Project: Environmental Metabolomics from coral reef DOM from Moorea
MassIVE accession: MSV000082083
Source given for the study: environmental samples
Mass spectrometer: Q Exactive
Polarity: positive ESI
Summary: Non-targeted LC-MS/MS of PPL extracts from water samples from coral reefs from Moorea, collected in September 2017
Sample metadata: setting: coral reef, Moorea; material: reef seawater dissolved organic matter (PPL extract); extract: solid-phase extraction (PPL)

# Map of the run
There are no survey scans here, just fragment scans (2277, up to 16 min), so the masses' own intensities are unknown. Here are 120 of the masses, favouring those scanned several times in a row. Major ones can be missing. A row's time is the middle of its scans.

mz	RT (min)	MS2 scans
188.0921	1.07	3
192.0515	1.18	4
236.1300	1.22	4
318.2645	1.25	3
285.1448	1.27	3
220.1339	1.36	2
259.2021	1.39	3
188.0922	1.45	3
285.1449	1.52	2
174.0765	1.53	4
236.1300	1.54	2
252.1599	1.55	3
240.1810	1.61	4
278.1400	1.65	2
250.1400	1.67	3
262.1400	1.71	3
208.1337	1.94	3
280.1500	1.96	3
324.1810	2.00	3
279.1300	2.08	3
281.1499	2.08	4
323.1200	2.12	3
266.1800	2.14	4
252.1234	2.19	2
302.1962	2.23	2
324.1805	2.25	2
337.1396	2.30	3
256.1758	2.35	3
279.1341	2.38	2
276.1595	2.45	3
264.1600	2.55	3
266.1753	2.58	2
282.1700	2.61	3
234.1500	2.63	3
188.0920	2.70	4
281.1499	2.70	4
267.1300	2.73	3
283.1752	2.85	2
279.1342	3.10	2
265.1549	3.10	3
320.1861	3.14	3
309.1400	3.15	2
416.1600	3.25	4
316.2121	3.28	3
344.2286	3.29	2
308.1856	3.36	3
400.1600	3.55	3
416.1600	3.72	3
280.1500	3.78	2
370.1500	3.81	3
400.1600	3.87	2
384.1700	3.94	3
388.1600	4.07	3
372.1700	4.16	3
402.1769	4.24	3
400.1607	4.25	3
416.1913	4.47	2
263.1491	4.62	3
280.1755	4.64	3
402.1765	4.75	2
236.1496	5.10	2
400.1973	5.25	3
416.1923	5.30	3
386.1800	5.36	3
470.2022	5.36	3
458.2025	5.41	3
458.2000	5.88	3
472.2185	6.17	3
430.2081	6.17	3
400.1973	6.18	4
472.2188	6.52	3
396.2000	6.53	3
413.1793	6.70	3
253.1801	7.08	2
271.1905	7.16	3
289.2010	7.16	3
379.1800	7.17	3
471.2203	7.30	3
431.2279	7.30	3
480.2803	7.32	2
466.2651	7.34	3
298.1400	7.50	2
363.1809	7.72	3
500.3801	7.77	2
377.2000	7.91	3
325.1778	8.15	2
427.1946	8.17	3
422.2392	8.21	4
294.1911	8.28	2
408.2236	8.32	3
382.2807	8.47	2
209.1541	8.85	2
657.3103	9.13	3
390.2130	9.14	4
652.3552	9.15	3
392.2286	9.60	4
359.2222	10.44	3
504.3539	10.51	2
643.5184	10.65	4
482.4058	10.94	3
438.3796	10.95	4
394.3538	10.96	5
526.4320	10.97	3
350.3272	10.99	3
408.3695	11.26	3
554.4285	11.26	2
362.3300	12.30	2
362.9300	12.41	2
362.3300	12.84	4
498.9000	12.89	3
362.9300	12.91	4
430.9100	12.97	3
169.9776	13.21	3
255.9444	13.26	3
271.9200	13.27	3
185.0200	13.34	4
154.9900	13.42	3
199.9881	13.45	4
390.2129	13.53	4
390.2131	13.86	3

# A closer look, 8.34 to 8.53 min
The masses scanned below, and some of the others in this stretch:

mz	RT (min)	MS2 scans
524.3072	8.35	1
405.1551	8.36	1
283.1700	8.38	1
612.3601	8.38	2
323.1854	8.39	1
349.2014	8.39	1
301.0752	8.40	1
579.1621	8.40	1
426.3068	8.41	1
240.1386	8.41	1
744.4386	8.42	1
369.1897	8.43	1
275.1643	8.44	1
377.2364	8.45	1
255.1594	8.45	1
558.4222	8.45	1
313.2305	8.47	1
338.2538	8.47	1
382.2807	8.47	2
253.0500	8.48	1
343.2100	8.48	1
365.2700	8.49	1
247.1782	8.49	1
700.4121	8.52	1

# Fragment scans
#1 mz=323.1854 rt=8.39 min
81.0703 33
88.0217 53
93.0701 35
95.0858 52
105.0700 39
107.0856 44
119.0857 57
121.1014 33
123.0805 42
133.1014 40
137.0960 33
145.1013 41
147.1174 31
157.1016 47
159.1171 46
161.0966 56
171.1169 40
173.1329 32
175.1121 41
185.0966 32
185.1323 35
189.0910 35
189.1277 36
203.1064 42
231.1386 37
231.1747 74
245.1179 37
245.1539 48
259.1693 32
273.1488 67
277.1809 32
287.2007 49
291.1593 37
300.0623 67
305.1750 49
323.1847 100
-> Likely formula C18H26O5 ([M+H]+, ion C18H27O5+).
Peak formulas, by exact mass:
m/z 81.0703 C6H9+
m/z 93.0701 C7H9+
m/z 95.0858 C7H11+
m/z 105.0700 C8H9+
m/z 107.0856 C8H11+
m/z 119.0857 C9H11+
m/z 121.1014 C9H13+
m/z 123.0805 C8H11O+
m/z 133.1014 C10H13+
m/z 137.0960 C9H13O+
m/z 145.1013 C11H13+
m/z 147.1174 C11H15+
m/z 157.1016 C12H13+
m/z 159.1171 C12H15+
m/z 161.0966 C11H13O+
m/z 171.1169 C13H15+
m/z 173.1329 C13H17+
m/z 175.1121 C12H15O+
m/z 185.1323 C14H17+
m/z 189.0910 C12H13O2+
m/z 189.1277 C13H17O+
m/z 203.1064 C13H15O2+
m/z 231.1386 C15H19O2+ (C3H8O3 lost)
m/z 231.1747 C16H23O+ (C2H4O4 lost)
m/z 245.1179 C15H17O3+
m/z 245.1539 C16H21O2+ (C2H6O3 lost)
m/z 259.1693 C17H23O2+ (CH2O2 + H2O lost)
m/z 273.1488 C17H21O3+
m/z 277.1809 C17H25O3+ (CH2O2 lost)
m/z 291.1593 C17H23O4+ (CH4O lost)
m/z 305.1750 C18H25O4+ (H2O lost)
m/z 323.1847 C18H27O5+ precursor

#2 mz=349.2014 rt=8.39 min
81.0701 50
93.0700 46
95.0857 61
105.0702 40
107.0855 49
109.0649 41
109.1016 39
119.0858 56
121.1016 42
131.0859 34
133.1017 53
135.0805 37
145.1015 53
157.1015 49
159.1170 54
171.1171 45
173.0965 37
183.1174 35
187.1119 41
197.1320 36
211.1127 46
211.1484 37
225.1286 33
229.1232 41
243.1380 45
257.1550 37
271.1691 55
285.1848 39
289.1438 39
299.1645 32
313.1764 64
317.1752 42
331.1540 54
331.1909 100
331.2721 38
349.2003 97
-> Likely formula C20H28O5 ([M+H]+, ion C20H29O5+).
Structure candidates for C20H28O5 [M+H]+, most likely first:
0.06 CC(C)C12C=C3C(O)CC4C5(C)CCC(OC5=O)C4(C)C3(CC1)OO2
0.06 Tricholomalide A, C=C1COC2C3C(=O)CC(C(C)C)C3(C)CC3OC(=O)CC3(C)C12O
0.88 not listed
Peak formulas, by exact mass:
m/z 81.0701 C6H9+
m/z 93.0700 C7H9+
m/z 95.0857 C7H11+
m/z 105.0702 C8H9+
m/z 107.0855 C8H11+
m/z 109.0649 C7H9O+
m/z 109.1016 C8H13+
m/z 119.0858 C9H11+
m/z 121.1016 C9H13+
m/z 131.0859 C10H11+
m/z 133.1017 C10H13+
m/z 135.0805 C9H11O+
m/z 145.1015 C11H13+
m/z 157.1015 C12H13+
m/z 159.1170 C12H15+
m/z 171.1171 C13H15+
m/z 173.0965 C12H13O+
m/z 183.1174 C14H15+
m/z 187.1119 C13H15O+
m/z 197.1320 C15H17+
m/z 211.1484 C16H19+
m/z 229.1232 C15H17O2+
m/z 243.1380 C16H19O2+
m/z 257.1550 C17H21O2+ (C3H8O3 lost)
m/z 271.1691 C18H23O2+ (C2H6O3 lost)
m/z 285.1848 C19H25O2+ (CH2O2 + H2O lost)
m/z 289.1438 C17H21O4+ (C3H8O lost)
m/z 299.1645 C19H23O3+
m/z 317.1752 C19H25O4+ (CH4O lost)
m/z 331.1909 C20H27O4+ (H2O lost)
m/z 349.2003 C20H29O5+ precursor

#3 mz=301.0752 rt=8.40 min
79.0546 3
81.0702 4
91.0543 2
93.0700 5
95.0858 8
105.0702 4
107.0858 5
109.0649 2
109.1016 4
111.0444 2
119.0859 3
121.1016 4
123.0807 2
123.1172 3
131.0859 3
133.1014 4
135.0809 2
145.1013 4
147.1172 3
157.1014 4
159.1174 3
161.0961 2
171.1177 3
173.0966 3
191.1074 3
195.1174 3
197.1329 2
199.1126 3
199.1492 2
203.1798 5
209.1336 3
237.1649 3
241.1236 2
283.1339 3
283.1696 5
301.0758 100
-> Best ion formula, uncertain: C18H15NaOP+. Another ion of the same compound would help confirm this.

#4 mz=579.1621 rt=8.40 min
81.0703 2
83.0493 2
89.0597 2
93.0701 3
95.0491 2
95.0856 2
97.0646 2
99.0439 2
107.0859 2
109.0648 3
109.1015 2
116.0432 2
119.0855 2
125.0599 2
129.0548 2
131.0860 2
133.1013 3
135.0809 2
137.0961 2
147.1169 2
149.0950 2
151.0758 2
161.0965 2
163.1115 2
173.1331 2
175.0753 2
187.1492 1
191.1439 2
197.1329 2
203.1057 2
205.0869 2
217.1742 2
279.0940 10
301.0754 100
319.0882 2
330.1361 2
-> Best ion formula, uncertain: C36H30NaO2P2+. Another ion of the same compound would help confirm this.

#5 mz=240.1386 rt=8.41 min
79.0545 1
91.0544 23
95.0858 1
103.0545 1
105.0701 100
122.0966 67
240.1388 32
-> Likely 2-phenyl-N-(2-phenylethyl)acetamide, O=C(Cc1ccccc1)NCCc1ccccc1 (C16H17NO, [M+H]+). Class: Benzene and substituted derivatives.
Structure candidates for C16H17NO [M+H]+, most likely first:
0.72 2-phenyl-N-(2-phenylethyl)acetamide, O=C(Cc1ccccc1)NCCc1ccccc1
0.28 not listed
Peak formulas, by exact mass:
m/z 91.0544 C7H7+ benzyl/tropylium
m/z 105.0701 C8H9+
m/z 122.0966 C8H12N+
m/z 240.1388 C16H18NO+ precursor

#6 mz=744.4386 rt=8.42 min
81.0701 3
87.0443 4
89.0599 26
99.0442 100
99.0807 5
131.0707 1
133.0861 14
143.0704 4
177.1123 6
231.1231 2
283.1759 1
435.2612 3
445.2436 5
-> Likely formula C34H62O16 ([M+NH4]+, ion C34H66NO16+).
Peak formulas, by exact mass:
m/z 87.0443 C4H7O2+
m/z 89.0599 C4H9O2+
m/z 99.0442 C5H7O2+
m/z 99.0807 C6H11O+
m/z 133.0861 C6H13O3+
m/z 143.0704 C7H11O3+
m/z 177.1123 C8H17O4+

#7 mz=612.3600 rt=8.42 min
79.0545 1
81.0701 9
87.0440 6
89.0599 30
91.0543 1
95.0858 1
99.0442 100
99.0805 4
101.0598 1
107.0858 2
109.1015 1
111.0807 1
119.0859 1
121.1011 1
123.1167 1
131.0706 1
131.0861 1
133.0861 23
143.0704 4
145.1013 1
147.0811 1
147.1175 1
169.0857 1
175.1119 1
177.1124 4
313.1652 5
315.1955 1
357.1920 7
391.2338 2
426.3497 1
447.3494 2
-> Likely formula C28H50O13 ([M+NH4]+, ion C28H54NO13+). Class: Carboxylic acids and derivatives.
Peak formulas, by exact mass:
m/z 81.0701 C6H9+
m/z 87.0440 C4H7O2+
m/z 89.0599 C4H9O2+
m/z 99.0442 C5H7O2+
m/z 99.0805 C6H11O+
m/z 133.0861 C6H13O3+
m/z 313.1652 C16H25O6+

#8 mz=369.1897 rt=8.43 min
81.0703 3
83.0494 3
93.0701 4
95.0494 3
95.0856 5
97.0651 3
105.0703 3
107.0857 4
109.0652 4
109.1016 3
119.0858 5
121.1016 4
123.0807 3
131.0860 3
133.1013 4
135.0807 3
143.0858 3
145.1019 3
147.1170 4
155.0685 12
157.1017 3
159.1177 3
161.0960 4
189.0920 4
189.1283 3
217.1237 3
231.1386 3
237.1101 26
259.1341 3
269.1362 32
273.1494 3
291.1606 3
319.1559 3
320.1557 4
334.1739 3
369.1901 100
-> Best ion formula, uncertain: C19H29O7+. Another ion of the same compound would help confirm this.

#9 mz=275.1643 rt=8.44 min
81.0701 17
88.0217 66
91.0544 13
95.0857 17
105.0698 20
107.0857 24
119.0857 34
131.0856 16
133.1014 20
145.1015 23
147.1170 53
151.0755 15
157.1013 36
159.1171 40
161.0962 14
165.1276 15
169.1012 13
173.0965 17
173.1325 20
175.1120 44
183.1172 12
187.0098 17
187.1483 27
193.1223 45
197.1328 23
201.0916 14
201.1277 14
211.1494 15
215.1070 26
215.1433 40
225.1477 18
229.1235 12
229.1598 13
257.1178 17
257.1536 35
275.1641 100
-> The ion is C17H23O3+. A better scan would help confirm this.
Peak formulas, by exact mass:
m/z 81.0701 C6H9+
m/z 91.0544 C7H7+
m/z 95.0857 C7H11+
m/z 105.0698 C8H9+
m/z 107.0857 C8H11+
m/z 119.0857 C9H11+
m/z 131.0856 C10H11+
m/z 133.1014 C10H13+
m/z 145.1015 C11H13+
m/z 147.1170 C11H15+
m/z 151.0755 C9H11O2+
m/z 157.1013 C12H13+
m/z 159.1171 C12H15+
m/z 161.0962 C11H13O+
m/z 165.1276 C11H17O+
m/z 169.1012 C13H13+
m/z 173.0965 C12H13O+
m/z 173.1325 C13H17+
m/z 175.1120 C12H15O+
m/z 183.1172 C14H15+ (C3H8O3 lost)
m/z 187.1483 C14H19+ (C3H4O3 lost)
m/z 193.1223 C12H17O2+ (C5H6O lost)
m/z 197.1328 C15H17+ (C2H6O3 lost)
m/z 201.0916 C13H13O2+ (C4H10O lost)
m/z 201.1277 C14H17O+ (C3H6O2 lost)
m/z 211.1494 C16H19+ (CH2O2 + H2O lost)
m/z 215.1070 C14H15O2+ (C3H8O lost)
m/z 215.1433 C15H19O+ (C2H4O2 lost)
m/z 229.1235 C15H17O2+ (C2H6O lost)
m/z 229.1598 C16H21O+ (CH2O2 lost)
m/z 257.1536 C17H21O2+ (H2O lost)
m/z 275.1641 C17H23O3+ precursor

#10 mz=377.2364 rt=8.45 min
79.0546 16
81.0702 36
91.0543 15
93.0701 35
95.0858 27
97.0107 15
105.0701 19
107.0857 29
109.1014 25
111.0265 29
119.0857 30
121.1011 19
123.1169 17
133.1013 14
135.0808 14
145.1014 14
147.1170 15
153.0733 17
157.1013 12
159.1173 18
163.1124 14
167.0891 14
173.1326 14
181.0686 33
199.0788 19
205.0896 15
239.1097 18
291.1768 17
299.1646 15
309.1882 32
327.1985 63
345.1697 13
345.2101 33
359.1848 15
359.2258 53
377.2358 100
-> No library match. Candidate ion formulas, none certain: C19H37O5S+, score 0.75. The first would be C19H36O5S as [M+H]+. Assuming C19H37O5S+: assigned ions: 359.2258 C19H35O4S+, 345.2101 C18H33O4S+, 327.1985 C18H31O3S+, 309.1882 C18H29O2S+, 205.0896 C9H17O3S+, 199.0788 C10H15O2S+, 181.0686 C10H13OS+, 173.1326 C13H17+, 167.0891 C10H15S+, 163.1124 C11H15O+, 159.1173 C12H15+, 157.1013 C12H13+, 153.0733 C9H13S+, 147.1170 C11H15+, 145.1014 C11H13+, 135.0808 C9H11O+, 133.1013 C10H13+, 123.1169 C9H15+, 121.1011 C9H13+, 119.0857 C9H11+, 111.0265 C6H7S+, 109.1014 C8H13+, 107.0857 C8H11+, 105.0701 C8H9+, 97.0107 C5H5S+, 95.0858 C7H11+, 93.0701 C7H9+, 91.0543 C7H7+, 81.0702 C6H9+, 79.0546 C6H7+. Mass differences fit H2O to 359.2258, CH4O to 345.2101.

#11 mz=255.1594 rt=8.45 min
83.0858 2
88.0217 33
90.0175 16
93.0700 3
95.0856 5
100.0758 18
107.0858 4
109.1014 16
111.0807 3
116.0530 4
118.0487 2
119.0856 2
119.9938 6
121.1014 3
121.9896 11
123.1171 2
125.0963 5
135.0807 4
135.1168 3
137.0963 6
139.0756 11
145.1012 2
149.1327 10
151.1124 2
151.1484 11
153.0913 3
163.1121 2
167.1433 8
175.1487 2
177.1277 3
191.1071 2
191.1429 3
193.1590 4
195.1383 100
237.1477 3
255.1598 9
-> Likely formula C14H22O4 ([M+H]+, ion C14H23O4+).
Peak formulas, by exact mass:
m/z 95.0856 C7H11+
m/z 109.1014 C8H13+
m/z 125.0963 C8H13O+
m/z 135.0807 C9H11O+
m/z 137.0963 C9H13O+
m/z 139.0756 C8H11O2+
m/z 149.1327 C11H17+
m/z 151.1484 C11H19+
m/z 167.1433 C11H19O+ (C3H4O3 lost)
m/z 193.1590 C13H21O+ (CH2O3 lost)
m/z 195.1383 C12H19O2+ (C2H4O2 lost)
m/z 255.1598 C14H23O4+ precursor

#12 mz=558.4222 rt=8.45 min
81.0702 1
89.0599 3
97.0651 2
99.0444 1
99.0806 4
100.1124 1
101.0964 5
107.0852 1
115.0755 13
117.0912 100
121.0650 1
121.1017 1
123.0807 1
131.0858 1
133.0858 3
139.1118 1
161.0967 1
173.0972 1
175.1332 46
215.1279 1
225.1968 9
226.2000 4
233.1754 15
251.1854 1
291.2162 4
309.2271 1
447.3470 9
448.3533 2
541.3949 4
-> [M+NH4]+ of C27H56O10; best candidate, uncertain: PPG (9), CC(O)COC(C)COC(C)COC(C)COC(C)COC(C)COC(C)COC(C)COC(C)CO. Class: Organooxygen compounds.
Structure candidates for C27H56O10 [M+NH4]+, most likely first:
0.66 PPG (9), CC(O)COC(C)COC(C)COC(C)COC(C)COC(C)COC(C)COC(C)COC(C)CO
0.34 not listed
Peak formulas, by exact mass:
m/z 99.0806 C6H11O+
m/z 101.0964 C6H13O+
m/z 115.0755 C6H11O2+
m/z 117.0912 C6H13O2+
m/z 175.1332 C9H19O3+
m/z 233.1754 C12H25O4+

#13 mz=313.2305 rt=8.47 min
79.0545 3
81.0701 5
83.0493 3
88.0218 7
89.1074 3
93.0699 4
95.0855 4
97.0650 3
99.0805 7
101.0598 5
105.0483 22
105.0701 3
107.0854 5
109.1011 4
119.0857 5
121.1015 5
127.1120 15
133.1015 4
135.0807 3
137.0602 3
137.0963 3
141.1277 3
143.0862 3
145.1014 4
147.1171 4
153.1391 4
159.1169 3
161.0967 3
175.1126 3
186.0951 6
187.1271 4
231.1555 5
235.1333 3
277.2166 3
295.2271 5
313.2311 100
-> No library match. Candidate ion formulas, none certain: C17H33N2OS+, score 0.14. By mass alone: 153.1391 C9H17N2+, 141.1277 C9H17O+, 137.0963 C9H13O+, 127.1120 C8H15O+, 121.1015 C9H13+, 109.1011 C8H13+, 107.0854 C8H11+, 105.0701 C8H9+, 101.0598 C5H9O2+, 99.0805 C6H11O+, 97.0650 C6H9O+, 95.0855 C7H11+, 93.0699 C7H9+, 89.1074 C4H13N2+, 83.0493 C5H7O+, 81.0701 C6H9+, 79.0545 C6H7+.

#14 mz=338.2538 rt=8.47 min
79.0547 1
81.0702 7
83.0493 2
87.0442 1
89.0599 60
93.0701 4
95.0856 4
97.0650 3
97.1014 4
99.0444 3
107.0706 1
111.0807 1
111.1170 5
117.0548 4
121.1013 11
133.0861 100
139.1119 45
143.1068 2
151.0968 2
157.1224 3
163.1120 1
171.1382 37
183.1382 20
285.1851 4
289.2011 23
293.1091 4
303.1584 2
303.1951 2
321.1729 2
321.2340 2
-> Likely formula C16H32O6 ([M+NH4]+, ion C16H36NO6+). Class: Fatty Acyls.
Peak formulas, by exact mass:
m/z 81.0702 C6H9+
m/z 89.0599 C4H9O2+
m/z 95.0856 C7H11+
m/z 97.1014 C7H13+
m/z 111.1170 C8H15+
m/z 117.0548 C5H9O3+
m/z 121.1013 C9H13+
m/z 133.0861 C6H13O3+
m/z 139.1119 C9H15O+
m/z 171.1382 C10H19O2+
m/z 183.1382 C11H19O2+
m/z 289.2011 C15H29O5+

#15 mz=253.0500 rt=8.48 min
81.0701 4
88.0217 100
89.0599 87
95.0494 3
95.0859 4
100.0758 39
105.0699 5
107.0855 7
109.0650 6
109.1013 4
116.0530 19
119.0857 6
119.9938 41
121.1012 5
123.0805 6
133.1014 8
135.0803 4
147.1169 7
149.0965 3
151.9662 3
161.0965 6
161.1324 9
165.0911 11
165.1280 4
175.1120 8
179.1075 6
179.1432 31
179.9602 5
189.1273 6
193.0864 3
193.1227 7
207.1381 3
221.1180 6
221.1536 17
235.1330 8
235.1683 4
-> Likely formula C8H16N2OS3 ([M+H]+, ion C8H17N2OS3+). A better scan would help confirm this.
Structure candidates for C8H16N2OS3 [M+H]+, most likely first:
0.06 CCN(CC)C(=S)SSC(=O)N(C)C (in silico)
0.06 CCN(CC)C(=O)SSC(=S)N(C)C (in silico)
0.88 not listed
Peak formulas, by exact mass:
m/z 88.0217 C3H6NS+
m/z 95.0859 C7H11+
m/z 100.0758 C5H10NO+
m/z 105.0699 C8H9+
m/z 107.0855 C8H11+
m/z 109.0650 C7H9O+
m/z 109.1013 C8H13+
m/z 116.0530 C5H10NS+
m/z 119.9938 C3H6NS2+
m/z 123.0805 C8H11O+
m/z 179.9602 C4H6NOS3+ (C4H11N lost)

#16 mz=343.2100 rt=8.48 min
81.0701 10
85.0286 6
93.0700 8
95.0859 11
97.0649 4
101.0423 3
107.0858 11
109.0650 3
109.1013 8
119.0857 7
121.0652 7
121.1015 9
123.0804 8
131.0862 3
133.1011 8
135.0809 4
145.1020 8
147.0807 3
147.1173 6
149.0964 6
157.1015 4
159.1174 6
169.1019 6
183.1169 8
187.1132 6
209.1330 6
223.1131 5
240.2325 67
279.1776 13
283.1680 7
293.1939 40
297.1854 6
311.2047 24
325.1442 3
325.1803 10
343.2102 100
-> Elutes with scan 14, and the two masses fit one molecule, C16H32O6, as [M+NH4]+ there and [M+Na]+ here. Without that clue: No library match. No formula scored well. By mass alone: 169.1019 C13H13+, 159.1174 C12H15+, 157.1015 C12H13+, 149.0964 C10H13O+, 147.1173 C11H15+, 145.1020 C11H13+, 135.0809 C9H11O+, 133.1011 C10H13+, 123.0804 C8H11O+, 121.1015 C9H13+, 121.0652 C8H9O+, 119.0857 C9H11+, 109.1013 C8H13+, 109.0650 C7H9O+, 107.0858 C8H11+, 97.0649 C6H9O+, 95.0859 C7H11+, 93.0700 C7H9+, 85.0286 C4H5O2+, 81.0701 C6H9+.

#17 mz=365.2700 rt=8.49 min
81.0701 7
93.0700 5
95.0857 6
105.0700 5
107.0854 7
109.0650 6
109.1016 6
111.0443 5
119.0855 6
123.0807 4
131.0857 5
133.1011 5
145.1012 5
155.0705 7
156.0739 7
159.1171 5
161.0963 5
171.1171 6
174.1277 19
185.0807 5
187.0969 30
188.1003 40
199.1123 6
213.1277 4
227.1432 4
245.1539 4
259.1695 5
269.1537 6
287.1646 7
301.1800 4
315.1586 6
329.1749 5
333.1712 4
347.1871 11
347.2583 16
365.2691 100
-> Best ion formula, uncertain: C22H37O4+.
Peak formulas, by exact mass:
m/z 81.0701 C6H9+
m/z 93.0700 C7H9+
m/z 95.0857 C7H11+
m/z 105.0700 C8H9+
m/z 107.0854 C8H11+
m/z 109.0650 C7H9O+
m/z 109.1016 C8H13+
m/z 111.0443 C6H7O2+
m/z 119.0855 C9H11+
m/z 123.0807 C8H11O+
m/z 131.0857 C10H11+
m/z 133.1011 C10H13+
m/z 145.1012 C11H13+
m/z 155.0705 C8H11O3+
m/z 159.1171 C12H15+
m/z 161.0963 C11H13O+
m/z 171.1171 C13H15+
m/z 185.0807 C9H13O4+
m/z 187.0969 C9H15O4+
m/z 199.1123 C14H15O+
m/z 347.2583 C22H35O3+ (H2O lost)
m/z 365.2691 C22H37O4+ precursor

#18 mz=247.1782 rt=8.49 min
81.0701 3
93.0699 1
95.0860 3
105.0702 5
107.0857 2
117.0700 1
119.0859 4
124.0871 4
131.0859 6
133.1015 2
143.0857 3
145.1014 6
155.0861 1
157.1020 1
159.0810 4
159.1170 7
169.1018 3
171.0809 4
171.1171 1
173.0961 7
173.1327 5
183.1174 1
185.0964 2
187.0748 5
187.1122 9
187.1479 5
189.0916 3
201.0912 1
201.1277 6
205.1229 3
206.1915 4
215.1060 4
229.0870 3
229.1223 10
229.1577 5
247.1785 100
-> Best ion formula, uncertain: C13H24N2NaO+. Another ion of the same compound would help confirm this.

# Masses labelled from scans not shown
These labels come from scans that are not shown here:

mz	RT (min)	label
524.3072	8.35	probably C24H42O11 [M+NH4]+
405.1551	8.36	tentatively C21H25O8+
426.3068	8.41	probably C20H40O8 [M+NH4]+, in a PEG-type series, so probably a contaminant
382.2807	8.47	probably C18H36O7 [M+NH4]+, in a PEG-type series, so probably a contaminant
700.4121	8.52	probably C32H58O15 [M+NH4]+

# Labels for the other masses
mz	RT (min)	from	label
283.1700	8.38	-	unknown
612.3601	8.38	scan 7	probably C28H50O13 [M+NH4]+
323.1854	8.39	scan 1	probably C18H26O5 [M+H]+
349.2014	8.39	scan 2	probably C20H28O5 [M+H]+
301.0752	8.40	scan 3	tentatively C18H15NaOP+
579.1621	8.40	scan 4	tentatively C36H30NaO2P2+
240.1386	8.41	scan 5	likely 2-phenyl-N-(2-phenylethyl)acetamide, C16H17NO [M+H]+
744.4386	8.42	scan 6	probably C34H62O16 [M+NH4]+
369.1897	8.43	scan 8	tentatively C19H29O7+
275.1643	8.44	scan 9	probably C17H23O3+
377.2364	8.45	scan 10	unknown
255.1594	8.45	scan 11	probably C14H22O4 [M+H]+
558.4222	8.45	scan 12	tentatively PPG (9), C27H56O10 [M+NH4]+, usually a lab contaminant
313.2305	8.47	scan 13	unknown
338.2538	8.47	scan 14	probably C16H32O6 [M+NH4]+, in a PEG-type series, so probably a contaminant
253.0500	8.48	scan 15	probably C8H16N2OS3 [M+H]+
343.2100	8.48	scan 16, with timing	probably [M+Na]+ of the molecule that gives 338.2538 (C16H32O6), in a PEG-type series, so probably a contaminant
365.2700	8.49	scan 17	tentatively C22H37O4+
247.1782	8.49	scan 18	tentatively C13H24N2NaO+

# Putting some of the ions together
- At 8.47 min, 2 masses probably come from one molecule, C16H32O6, in a PEG-type series, so probably a contaminant: 338.2538 [M+NH4]+ and 343.2100 [M+Na]+.